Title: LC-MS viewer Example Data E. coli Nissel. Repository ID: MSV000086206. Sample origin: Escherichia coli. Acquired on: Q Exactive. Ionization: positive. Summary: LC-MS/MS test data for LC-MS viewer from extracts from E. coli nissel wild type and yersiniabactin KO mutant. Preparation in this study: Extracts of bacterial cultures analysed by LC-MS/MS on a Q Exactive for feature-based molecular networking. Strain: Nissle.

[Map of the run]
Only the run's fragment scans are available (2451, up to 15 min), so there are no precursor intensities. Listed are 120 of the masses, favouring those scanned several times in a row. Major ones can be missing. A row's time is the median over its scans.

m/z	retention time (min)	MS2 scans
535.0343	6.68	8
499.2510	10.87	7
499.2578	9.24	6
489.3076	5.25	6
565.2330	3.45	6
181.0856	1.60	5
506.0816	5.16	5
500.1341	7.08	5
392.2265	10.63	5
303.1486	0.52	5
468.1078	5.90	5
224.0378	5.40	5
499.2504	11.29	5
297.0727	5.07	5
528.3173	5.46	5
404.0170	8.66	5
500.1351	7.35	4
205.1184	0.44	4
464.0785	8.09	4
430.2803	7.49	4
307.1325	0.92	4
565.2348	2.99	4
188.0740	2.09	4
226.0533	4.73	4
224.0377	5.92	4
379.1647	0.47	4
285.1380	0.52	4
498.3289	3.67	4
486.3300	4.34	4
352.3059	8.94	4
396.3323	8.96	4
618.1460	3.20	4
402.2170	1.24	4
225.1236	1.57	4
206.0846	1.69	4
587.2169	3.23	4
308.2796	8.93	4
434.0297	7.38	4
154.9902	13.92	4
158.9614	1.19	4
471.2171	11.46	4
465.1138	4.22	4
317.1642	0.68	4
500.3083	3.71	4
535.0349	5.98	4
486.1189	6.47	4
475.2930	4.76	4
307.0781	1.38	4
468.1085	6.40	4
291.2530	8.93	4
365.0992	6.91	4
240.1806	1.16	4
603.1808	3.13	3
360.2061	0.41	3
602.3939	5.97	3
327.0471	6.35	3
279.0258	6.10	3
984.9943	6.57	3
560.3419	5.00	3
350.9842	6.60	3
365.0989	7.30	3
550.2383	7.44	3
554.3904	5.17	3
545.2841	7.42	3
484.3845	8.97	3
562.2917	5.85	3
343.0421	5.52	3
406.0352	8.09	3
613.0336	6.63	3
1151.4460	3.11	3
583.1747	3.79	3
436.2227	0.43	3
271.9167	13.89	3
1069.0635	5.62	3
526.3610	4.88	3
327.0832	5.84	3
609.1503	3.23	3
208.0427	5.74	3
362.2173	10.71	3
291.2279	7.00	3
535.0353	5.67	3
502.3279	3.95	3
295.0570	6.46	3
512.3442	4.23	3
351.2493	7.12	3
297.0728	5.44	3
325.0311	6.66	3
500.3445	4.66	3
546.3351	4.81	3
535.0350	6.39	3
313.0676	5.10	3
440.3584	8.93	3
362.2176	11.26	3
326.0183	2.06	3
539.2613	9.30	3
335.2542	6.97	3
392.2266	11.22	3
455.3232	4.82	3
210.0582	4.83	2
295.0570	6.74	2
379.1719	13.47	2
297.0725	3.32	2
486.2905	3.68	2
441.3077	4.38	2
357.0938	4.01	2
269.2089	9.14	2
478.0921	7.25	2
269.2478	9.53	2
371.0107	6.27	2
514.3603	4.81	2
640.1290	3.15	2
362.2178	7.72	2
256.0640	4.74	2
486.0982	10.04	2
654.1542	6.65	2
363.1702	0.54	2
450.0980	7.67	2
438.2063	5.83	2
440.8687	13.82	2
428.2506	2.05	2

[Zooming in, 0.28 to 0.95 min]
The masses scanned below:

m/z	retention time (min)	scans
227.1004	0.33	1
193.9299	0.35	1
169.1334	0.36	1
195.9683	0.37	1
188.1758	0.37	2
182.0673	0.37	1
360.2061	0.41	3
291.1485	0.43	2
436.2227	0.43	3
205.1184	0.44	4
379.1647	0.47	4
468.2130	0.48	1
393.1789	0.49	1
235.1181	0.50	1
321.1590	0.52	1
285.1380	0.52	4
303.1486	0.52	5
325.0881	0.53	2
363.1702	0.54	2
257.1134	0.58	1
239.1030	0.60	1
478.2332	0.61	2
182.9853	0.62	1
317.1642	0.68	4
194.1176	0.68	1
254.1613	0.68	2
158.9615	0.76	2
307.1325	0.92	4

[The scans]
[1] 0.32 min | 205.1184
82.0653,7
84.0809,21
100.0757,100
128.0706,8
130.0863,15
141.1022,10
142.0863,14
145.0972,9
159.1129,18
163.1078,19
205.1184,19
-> Ion C8H17N2O4+, likely [M+H]+ of C8H16N2O4; structure open.
Structure candidates for C8H16N2O4 [M+H]+, most likely first: N(6)-acetyl-N(6)-hydroxy-lysine, CC(=O)N(O)CCCCC(N)C(=O)O: 0.34; not listed: 0.66
Assigned peaks: 82.0653 = C5H8N+ (loss of C3H9NO4); 84.0809 = C5H10N+ (loss of C3H7NO4); 100.0757 = C5H10NO+ (loss of C3H7NO3); 128.0706 = C6H10NO2+ (loss of C2H7NO2); 130.0863 = C6H12NO2+ (loss of C2H5NO2); 141.1022 = C7H13N2O+ (loss of CH2O2 + H2O); 142.0863 = C7H12NO2+ (loss of CH5NO2); 145.0972 = C6H13N2O2+ (loss of C2H4O2); 159.1129 = C7H15N2O2+ (loss of CH2O2); 163.1078 = C6H15N2O3+ (loss of C2H2O); 205.1184 = C8H17N2O4+ (precursor)

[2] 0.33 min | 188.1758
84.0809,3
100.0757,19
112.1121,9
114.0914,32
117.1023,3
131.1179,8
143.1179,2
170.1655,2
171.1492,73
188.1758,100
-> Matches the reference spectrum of N8-Acetylspermidine. Formula C9H21N3O, ion [M+H]+, structure CC(O)=NCCCCNCCCN. Class: Organic acids and derivatives > Carboximidic acids and derivatives.
Assigned peaks: 100.0757 = C5H10NO+ (*CCCN=C(C)O); 112.1121 = C7H14N+ (loss of C2H8N2O); 114.0914 = C6H12NO+ (*CCCCN=C(C)O); 117.1023 = C5H13N2O+ (loss of C4H9N); 131.1179 = C6H15N2O+ (*NCCCCN=C(C)O); 143.1179 = C7H15N2O+ (loss of C2H7N); 170.1655 = C9H20N3+ (loss of H2O); 171.1492 = C9H19N2O+ (loss of NH3); 188.1758 = C9H22N3O+ (precursor)

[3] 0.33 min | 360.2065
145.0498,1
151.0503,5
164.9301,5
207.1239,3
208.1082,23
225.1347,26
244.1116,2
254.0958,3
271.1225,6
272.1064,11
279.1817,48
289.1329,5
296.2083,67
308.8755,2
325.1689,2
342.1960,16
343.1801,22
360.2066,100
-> Precursor loses NH3 to 343.1801, H2O to 342.1960. Ranked ion formulas (unconfirmed): C16H31N3O4P+, score 0.16. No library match.

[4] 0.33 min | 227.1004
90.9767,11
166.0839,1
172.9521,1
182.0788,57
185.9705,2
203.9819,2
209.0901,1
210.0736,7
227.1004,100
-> Ion C8H16N2NaO4+, likely [M+Na]+ of C8H16N2O4; structure open. Class: Carboxylic acids and derivatives.
Structure candidates for C8H16N2O4 [M+Na]+, most likely first: N(6)-acetyl-N(6)-hydroxy-lysine, CC(=O)N(O)CCCCC(N)C(=O)O: 0.40; 6-(acetyloxyamino)-2-aminohexanoic acid, CC(=O)ONCCCCC(N)C(=O)O: 0.04; not listed: 0.56
Assigned peaks: 182.0788 = C7H13NNaO3+ (loss of CH3NO); 210.0736 = C8H13NNaO4+ (loss of NH3); 227.1004 = C8H16N2NaO4+ (precursor)

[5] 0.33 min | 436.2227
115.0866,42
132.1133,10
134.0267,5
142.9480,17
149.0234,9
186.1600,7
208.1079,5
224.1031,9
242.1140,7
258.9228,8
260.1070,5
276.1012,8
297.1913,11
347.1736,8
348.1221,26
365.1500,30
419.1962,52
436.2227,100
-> Precursor loses NH3 to 419.1962. Ranked ion formulas (unconfirmed): C25H30N3O4+, score 0.84; C17H34N5O6S+, score 0.15. Top candidate: [M+H]+ of C25H29N3O4. Under C25H30N3O4+: fragment formulas: 419.1962 C25H27N2O4+, 365.1500 C21H21N2O4+, 348.1221 C21H18NO4+, 347.1736 C22H23N2O2+, 276.1012 C18H14NO2+, 260.1070 C18H14NO+, 242.1140 C10H16N3O4+, 224.1031 C10H14N3O3+, 208.1079 C10H14N3O2+, 186.1600 C9H20N3O+, 149.0234 C8H5O3+, 132.1133 C5H14N3O+, 115.0866 C5H11N2O+. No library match.

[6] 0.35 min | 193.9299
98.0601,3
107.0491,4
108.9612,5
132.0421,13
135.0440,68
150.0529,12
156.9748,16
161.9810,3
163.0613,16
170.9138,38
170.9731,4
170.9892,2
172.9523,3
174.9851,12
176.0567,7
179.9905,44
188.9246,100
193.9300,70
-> Reads as inorganic or metal-containing ion.

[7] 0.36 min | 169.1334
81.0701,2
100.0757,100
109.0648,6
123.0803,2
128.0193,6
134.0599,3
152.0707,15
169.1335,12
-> Tentative composition C9H17N2O+.
Assigned peaks: 100.0757 = C5H10NO+ (loss of C4H7N); 109.0648 = C7H9O+ (loss of C2H8N2); 169.1335 = C9H17N2O+ (precursor)

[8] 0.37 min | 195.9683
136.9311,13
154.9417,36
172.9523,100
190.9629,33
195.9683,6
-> Reads as inorganic or metal-containing ion.

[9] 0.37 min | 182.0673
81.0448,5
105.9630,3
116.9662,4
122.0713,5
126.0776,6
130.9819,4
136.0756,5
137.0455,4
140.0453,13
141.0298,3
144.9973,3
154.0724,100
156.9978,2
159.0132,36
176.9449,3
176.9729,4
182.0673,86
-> Ion formula C6H8N5O2+; adduct and structure open. This scan alone may not settle the call.
Structure candidates for C6H7N5O2 [M+H]+, most likely first: 2-amino-4a,5,7,8-tetrahydropteridine-4,6-dione, NC1=NC(=O)C2NC(=O)CNC2=N1: 0.21; Nc1nc(=O)c2c(c(=O)[nH]1)NCN2: 0.20; not listed: 0.59
Assigned peaks: 81.0448 = C4H5N2+ (loss of C2H3N3O2); 140.0453 = C5H6N3O2+ (loss of CH2N2); 154.0724 = C5H8N5O+ (loss of CO); 182.0673 = C6H8N5O2+ (precursor)

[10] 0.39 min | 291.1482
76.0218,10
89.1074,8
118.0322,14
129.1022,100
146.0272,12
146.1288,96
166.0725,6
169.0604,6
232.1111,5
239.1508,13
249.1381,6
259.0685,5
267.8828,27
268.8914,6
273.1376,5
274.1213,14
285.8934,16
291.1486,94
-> Ion C11H23N4O3S+, likely [M+H]+ of C11H22N4O3S; structure open. Class: Carboxylic acids and derivatives.
Structure candidates for C11H22N4O3S [M+H]+, most likely first: CC(=O)NC(CS)C(=O)NCC(=O)NCCCCN (in silico): 0.16; not listed: 0.84
Assigned peaks: 76.0218 = C2H6NS+; 89.1074 = C4H13N2+; 118.0322 = C4H8NOS+ (loss of C7H15N3O2); 129.1022 = C6H13N2O+ (loss of C5H10N2O2S); 146.0272 = C5H8NO2S+ (loss of C6H15N3O); 146.1288 = C6H16N3O+ (loss of C5H7NO2S); 169.0604 = C7H9N2O3+; 232.1111 = C9H18N3O2S+ (loss of C2H5NO); 239.1508 = C11H19N4O2+; 249.1381 = C9H21N4O2S+ (loss of C2H2O); 273.1376 = C11H21N4O2S+ (loss of H2O); 274.1213 = C11H20N3O3S+ (loss of NH3); 291.1486 = C11H23N4O3S+ (precursor)

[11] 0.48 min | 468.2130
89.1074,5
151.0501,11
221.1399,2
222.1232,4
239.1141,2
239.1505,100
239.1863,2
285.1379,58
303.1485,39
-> Ranked ion formulas (unconfirmed): C25H30N3O6+, score 0.79. Top candidate: [M+H]+ of C25H29N3O6. Under C25H30N3O6+: assigned ions: 303.1485 C20H19N2O+, 285.1379 C20H17N2+, 151.0501 C7H7N2O2+, 89.1074 C4H13N2+. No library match.

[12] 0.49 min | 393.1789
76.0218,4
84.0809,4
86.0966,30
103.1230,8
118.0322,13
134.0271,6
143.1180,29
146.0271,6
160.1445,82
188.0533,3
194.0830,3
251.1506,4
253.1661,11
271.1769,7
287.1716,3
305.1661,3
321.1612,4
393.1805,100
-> Low-mass fragments fit 160.1445 C7H18N3O+, 103.1230 C5H15N2+, 86.0966 C5H12N+. No formula scored well. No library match.

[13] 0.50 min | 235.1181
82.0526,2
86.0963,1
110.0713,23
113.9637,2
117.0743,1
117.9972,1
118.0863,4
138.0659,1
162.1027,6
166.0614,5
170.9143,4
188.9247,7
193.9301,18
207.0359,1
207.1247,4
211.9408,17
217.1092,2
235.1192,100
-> Likely Cyclo(his-pro), O=C1C(Cc2cnc[nH]2)N=C(O)C2CCCN12 (C11H14N4O2, [M+H]+).

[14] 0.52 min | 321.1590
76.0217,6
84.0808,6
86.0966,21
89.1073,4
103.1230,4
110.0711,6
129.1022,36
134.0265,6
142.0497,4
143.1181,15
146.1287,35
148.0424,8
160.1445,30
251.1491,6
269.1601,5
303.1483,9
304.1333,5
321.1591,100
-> Ion C12H25N4O4S+, likely [M+H]+ of C12H24N4O4S; structure open.
Structure candidates for C12H24N4O4S [M+H]+, most likely first: CC(O)C(NC(=O)CS)C(=O)NC(CCCCN)C(N)=O: 0.12; not listed: 0.88
Assigned peaks: 76.0217 = C2H6NS+; 84.0808 = C5H10N+; 86.0966 = C5H12N+; 89.1073 = C4H13N2+; 103.1230 = C5H15N2+; 110.0711 = C5H8N3+; 129.1022 = C6H13N2O+ (loss of C6H12N2O3S); 134.0265 = C4H8NO2S+ (loss of C8H17N3O2); 142.0497 = C6H8NO3+ (loss of C6H17N3OS); 143.1181 = C7H15N2O+ (loss of C5H10N2O3S); 146.1287 = C6H16N3O+ (loss of C6H9NO3S); 148.0424 = C5H10NO2S+ (loss of C7H15N3O2); 160.1445 = C7H18N3O+ (loss of C5H7NO3S); 251.1491 = C12H19N4O2+; 269.1601 = C12H21N4O3+; 303.1483 = C12H23N4O3S+ (loss of H2O); 304.1333 = C12H22N3O4S+ (loss of NH3); 321.1591 = C12H25N4O4S+ (precursor)

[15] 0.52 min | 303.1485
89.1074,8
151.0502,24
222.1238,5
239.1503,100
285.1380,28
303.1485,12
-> Tentative composition C12H23N4O3S+.
Assigned peaks: 89.1074 = C4H13N2+; 151.0502 = C7H7N2O2+; 222.1238 = C11H16N3O2+; 239.1503 = C11H19N4O2+ (loss of CH4OS); 285.1380 = C12H21N4O2S+ (loss of H2O); 303.1485 = C12H23N4O3S+ (precursor)

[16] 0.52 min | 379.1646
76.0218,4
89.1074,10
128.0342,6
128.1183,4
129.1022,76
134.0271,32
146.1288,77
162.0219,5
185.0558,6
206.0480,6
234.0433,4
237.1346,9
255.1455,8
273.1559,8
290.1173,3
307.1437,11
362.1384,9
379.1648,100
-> Ion C14H27N4O6S+, likely [M+H]+ of C14H26N4O6S; structure open. Class: Carboxylic acids and derivatives.
Assigned peaks: 76.0218 = C2H6NS+; 89.1074 = C4H13N2+; 128.0342 = C5H6NO3+; 128.1183 = C6H14N3+; 129.1022 = C6H13N2O+; 134.0271 = C4H8NO2S+; 146.1288 = C6H16N3O+; 162.0219 = C5H8NO3S+; 185.0558 = C7H9N2O4+ (loss of C7H18N2O2S); 206.0480 = C7H12NO4S+ (loss of C7H15N3O2); 234.0433 = C8H12NO5S+ (loss of C6H15N3O); 255.1455 = C11H19N4O3+ (loss of C3H8O3S); 273.1559 = C11H21N4O4+ (loss of C3H6O2S); 290.1173 = C11H20N3O4S+ (loss of C3H7NO2); 307.1437 = C11H23N4O4S+ (loss of C3H4O2); 362.1384 = C14H24N3O6S+ (loss of NH3); 379.1648 = C14H27N4O6S+ (precursor)

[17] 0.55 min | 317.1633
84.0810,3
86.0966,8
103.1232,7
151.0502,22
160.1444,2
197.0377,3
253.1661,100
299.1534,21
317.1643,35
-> Precursor loses H2O to 299.1534. Ranked ion formulas (unconfirmed): C13H25N4O3S+, score 0.50; C14H26N2O4P+, score 0.19. Top candidate: [M+H]+ of C13H24N4O3S. Under C13H25N4O3S+: peaks explained: 299.1534 C13H23N4O2S+, 253.1661 C12H21N4O2+, 151.0502 C7H7N2O2+, 103.1232 C5H15N2+, 86.0966 C5H12N+. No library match.

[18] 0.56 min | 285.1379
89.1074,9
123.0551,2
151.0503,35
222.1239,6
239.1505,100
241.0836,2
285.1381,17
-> Ranked ion formulas (unconfirmed): C12H21N4O2S+, score 0.68. Top candidate: [M+H]+ of C12H20N4O2S. Under C12H21N4O2S+: assigned ions: 239.1505 C11H19N4O2+, 222.1239 C11H16N3O2+, 151.0503 C7H7N2O2+, 89.1074 C4H13N2+. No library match.

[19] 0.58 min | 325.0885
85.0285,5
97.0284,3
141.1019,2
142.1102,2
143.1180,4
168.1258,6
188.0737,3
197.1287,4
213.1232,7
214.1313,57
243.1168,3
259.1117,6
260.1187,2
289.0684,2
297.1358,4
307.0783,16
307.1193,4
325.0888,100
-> Precursor loses H2O to 307.0783. Low-mass fragments fit 85.0285 C4H5O2+. Ranked ion formulas (unconfirmed): C11H21N2O5S2+, score 0.33. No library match.

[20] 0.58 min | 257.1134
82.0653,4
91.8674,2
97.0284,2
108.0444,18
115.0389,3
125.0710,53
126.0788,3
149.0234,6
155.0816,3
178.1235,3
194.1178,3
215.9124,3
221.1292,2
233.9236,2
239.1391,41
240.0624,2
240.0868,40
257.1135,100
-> Ion C11H17N2O5+, likely [M+H]+ of C11H16N2O5; structure open.
Structure candidates for C11H16N2O5 [M+H]+, most likely first: 1-(beta-Ribofuranosyl)-1,4-dihydronicotinamide, NC(=O)C1=CN(C2OC(CO)C(O)C2O)C=CC1: 0.41; not listed: 0.59
Assigned peaks: 82.0653 = C5H8N+ (loss of C6H9NO5); 108.0444 = C6H6NO+ (loss of C5H11NO4); 115.0389 = C5H7O3+ (loss of C6H10N2O2); 125.0710 = C6H9N2O+ (loss of C5H8O4); 149.0234 = C8H5O3+; 155.0816 = C7H11N2O2+ (loss of C4H6O3); 240.0868 = C11H14NO5+ (loss of NH3); 257.1135 = C11H17N2O5+ (precursor)

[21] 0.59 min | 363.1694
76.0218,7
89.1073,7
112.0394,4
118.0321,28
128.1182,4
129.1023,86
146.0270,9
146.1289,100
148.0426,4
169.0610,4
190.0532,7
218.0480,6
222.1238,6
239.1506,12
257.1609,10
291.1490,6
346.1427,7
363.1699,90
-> Ion C14H27N4O5S+, likely [M+H]+ of C14H26N4O5S; structure open. Class: Carboxylic acids and derivatives.
Assigned peaks: 76.0218 = C2H6NS+; 89.1073 = C4H13N2+; 118.0321 = C4H8NOS+; 128.1182 = C6H14N3+; 129.1023 = C6H13N2O+; 146.0270 = C5H8NO2S+; 146.1289 = C6H16N3O+; 148.0426 = C5H10NO2S+; 190.0532 = C7H12NO3S+ (loss of C7H15N3O2); 218.0480 = C8H12NO4S+ (loss of C6H15N3O); 222.1238 = C11H16N3O2+; 239.1506 = C11H19N4O2+ (loss of C3H8O3S); 257.1609 = C11H21N4O3+ (loss of C3H6O2S); 291.1490 = C11H23N4O3S+ (loss of C3H4O2); 346.1427 = C14H24N3O5S+ (loss of NH3); 363.1699 = C14H27N4O5S+ (precursor)

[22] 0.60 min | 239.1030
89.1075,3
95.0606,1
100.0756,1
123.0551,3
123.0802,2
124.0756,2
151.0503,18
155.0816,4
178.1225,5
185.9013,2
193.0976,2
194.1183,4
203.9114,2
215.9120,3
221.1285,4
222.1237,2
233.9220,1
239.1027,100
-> Ion C11H15N2O4+, likely [M+H]+ of C11H14N2O4; structure open.
Assigned peaks: 95.0606 = C5H7N2+ (loss of C6H8O4); 100.0756 = C5H10NO+ (loss of C6H5NO3); 123.0551 = C6H7N2O+ (loss of C5H8O3); 123.0802 = C8H11O+ (loss of C3H4N2O3); 124.0756 = C7H10NO+ (loss of C4H5NO3); 151.0503 = C7H7N2O2+ (loss of C4H8O2); 155.0816 = C7H11N2O2+ (loss of C4H4O2); 193.0976 = C10H13N2O2+ (loss of CH2O2); 239.1027 = C11H15N2O4+ (precursor)

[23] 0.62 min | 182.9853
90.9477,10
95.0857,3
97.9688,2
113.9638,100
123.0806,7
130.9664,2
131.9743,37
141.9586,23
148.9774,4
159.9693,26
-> Reads as inorganic or metal-containing ion.

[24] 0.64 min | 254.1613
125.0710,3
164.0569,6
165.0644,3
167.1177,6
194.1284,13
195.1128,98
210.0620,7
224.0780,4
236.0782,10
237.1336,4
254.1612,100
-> Tentatively Verpacamide A, NC(N)=NCCCC1NC(=O)C2CCCN2C1=O or a related isomer (C11H19N5O2, [M+H]+). Class: Carboxylic acids and derivatives.
Assigned peaks: 167.1177 = C9H15N2O+ (loss of C2H5N3O); 194.1284 = C10H16N3O+ (loss of CH4N2O); 195.1128 = C10H15N2O2+ (loss of CH5N3); 237.1336 = C11H17N4O2+ (loss of NH3); 254.1612 = C11H20N5O2+ (precursor)

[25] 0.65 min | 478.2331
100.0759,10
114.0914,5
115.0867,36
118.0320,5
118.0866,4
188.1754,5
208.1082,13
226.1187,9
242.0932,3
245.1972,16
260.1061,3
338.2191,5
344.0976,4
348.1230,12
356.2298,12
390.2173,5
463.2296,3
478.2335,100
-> Low-mass fragments fit 118.0866 C5H12NO2+, 115.0867 C5H11N2O+, 114.0914 C6H12NO+, 100.0759 C5H10NO+. No formula scored well. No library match.

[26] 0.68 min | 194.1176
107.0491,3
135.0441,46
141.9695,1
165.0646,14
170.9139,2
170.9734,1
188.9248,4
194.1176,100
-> Ion formula C11H16NO2+; adduct and structure open.
Assigned peaks: 107.0491 = C7H7O+ (loss of C4H9NO); 135.0441 = C8H7O2+ (loss of C3H9N); 194.1176 = C11H16NO2+ (precursor)

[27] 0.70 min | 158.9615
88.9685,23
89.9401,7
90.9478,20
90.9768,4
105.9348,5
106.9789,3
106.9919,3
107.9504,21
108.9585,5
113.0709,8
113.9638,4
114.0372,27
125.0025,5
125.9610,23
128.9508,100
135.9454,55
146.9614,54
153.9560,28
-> Reads as salt cluster ion.

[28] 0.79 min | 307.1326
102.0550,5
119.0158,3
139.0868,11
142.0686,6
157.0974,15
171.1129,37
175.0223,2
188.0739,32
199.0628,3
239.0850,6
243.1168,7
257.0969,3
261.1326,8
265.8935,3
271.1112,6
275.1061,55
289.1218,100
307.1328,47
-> Ion C12H23N2O5S+, likely [M+H]+ of C12H22N2O5S; structure open. Class: Carboxylic acids and derivatives.
Assigned peaks: 102.0550 = C4H8NO2+; 139.0868 = C7H11N2O+ (loss of C5H12O4S); 142.0686 = C7H12NS+ (loss of C5H11NO5); 157.0974 = C7H13N2O2+ (loss of C5H10O3S); 171.1129 = C8H15N2O2+ (loss of C4H8O3S); 188.0739 = C8H14NO2S+ (loss of C4H9NO3); 239.0850 = C11H15N2O2S+; 243.1168 = C11H19N2O2S+ (loss of CH2O2 + H2O); 271.1112 = C12H19N2O3S+ (loss of 2 H2O); 275.1061 = C11H19N2O4S+ (loss of CH4O); 289.1218 = C12H21N2O4S+ (loss of H2O); 307.1328 = C12H23N2O5S+ (precursor)

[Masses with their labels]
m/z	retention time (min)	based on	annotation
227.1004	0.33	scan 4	probably C8H16N2O4 [M+Na]+
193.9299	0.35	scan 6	probably an inorganic or metal-containing ion
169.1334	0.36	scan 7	tentatively C9H17N2O+
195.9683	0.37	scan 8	probably an inorganic or metal-containing ion
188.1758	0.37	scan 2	putatively N8-Acetylspermidine, C9H21N3O [M+H]+
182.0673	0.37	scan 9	probably C6H8N5O2+
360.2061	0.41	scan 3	unassigned
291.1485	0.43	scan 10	probably C11H22N4O3S [M+H]+
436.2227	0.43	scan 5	unassigned
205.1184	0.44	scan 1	probably C8H16N2O4 [M+H]+
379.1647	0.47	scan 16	probably C14H26N4O6S [M+H]+
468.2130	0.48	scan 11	unassigned
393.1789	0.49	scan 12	unassigned
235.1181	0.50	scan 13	likely Cyclo(his-pro), C11H14N4O2 [M+H]+
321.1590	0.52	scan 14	probably C12H24N4O4S [M+H]+
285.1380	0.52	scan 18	unassigned
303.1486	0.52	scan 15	tentatively C12H23N4O3S+
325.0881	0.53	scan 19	unassigned
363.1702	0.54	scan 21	probably C14H26N4O5S [M+H]+
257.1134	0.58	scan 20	probably C11H16N2O5 [M+H]+
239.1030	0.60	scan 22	probably C11H14N2O4 [M+H]+
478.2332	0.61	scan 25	unassigned
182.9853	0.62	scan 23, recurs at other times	probably an inorganic or metal-containing ion (perhaps background, or a peak's tail)
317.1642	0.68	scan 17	unassigned
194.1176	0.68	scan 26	C11H16NO2+
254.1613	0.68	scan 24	tentatively Verpacamide A or an isomer, C11H19N5O2 [M+H]+
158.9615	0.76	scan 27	probably a salt cluster ion
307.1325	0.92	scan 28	probably C12H22N2O5S [M+H]+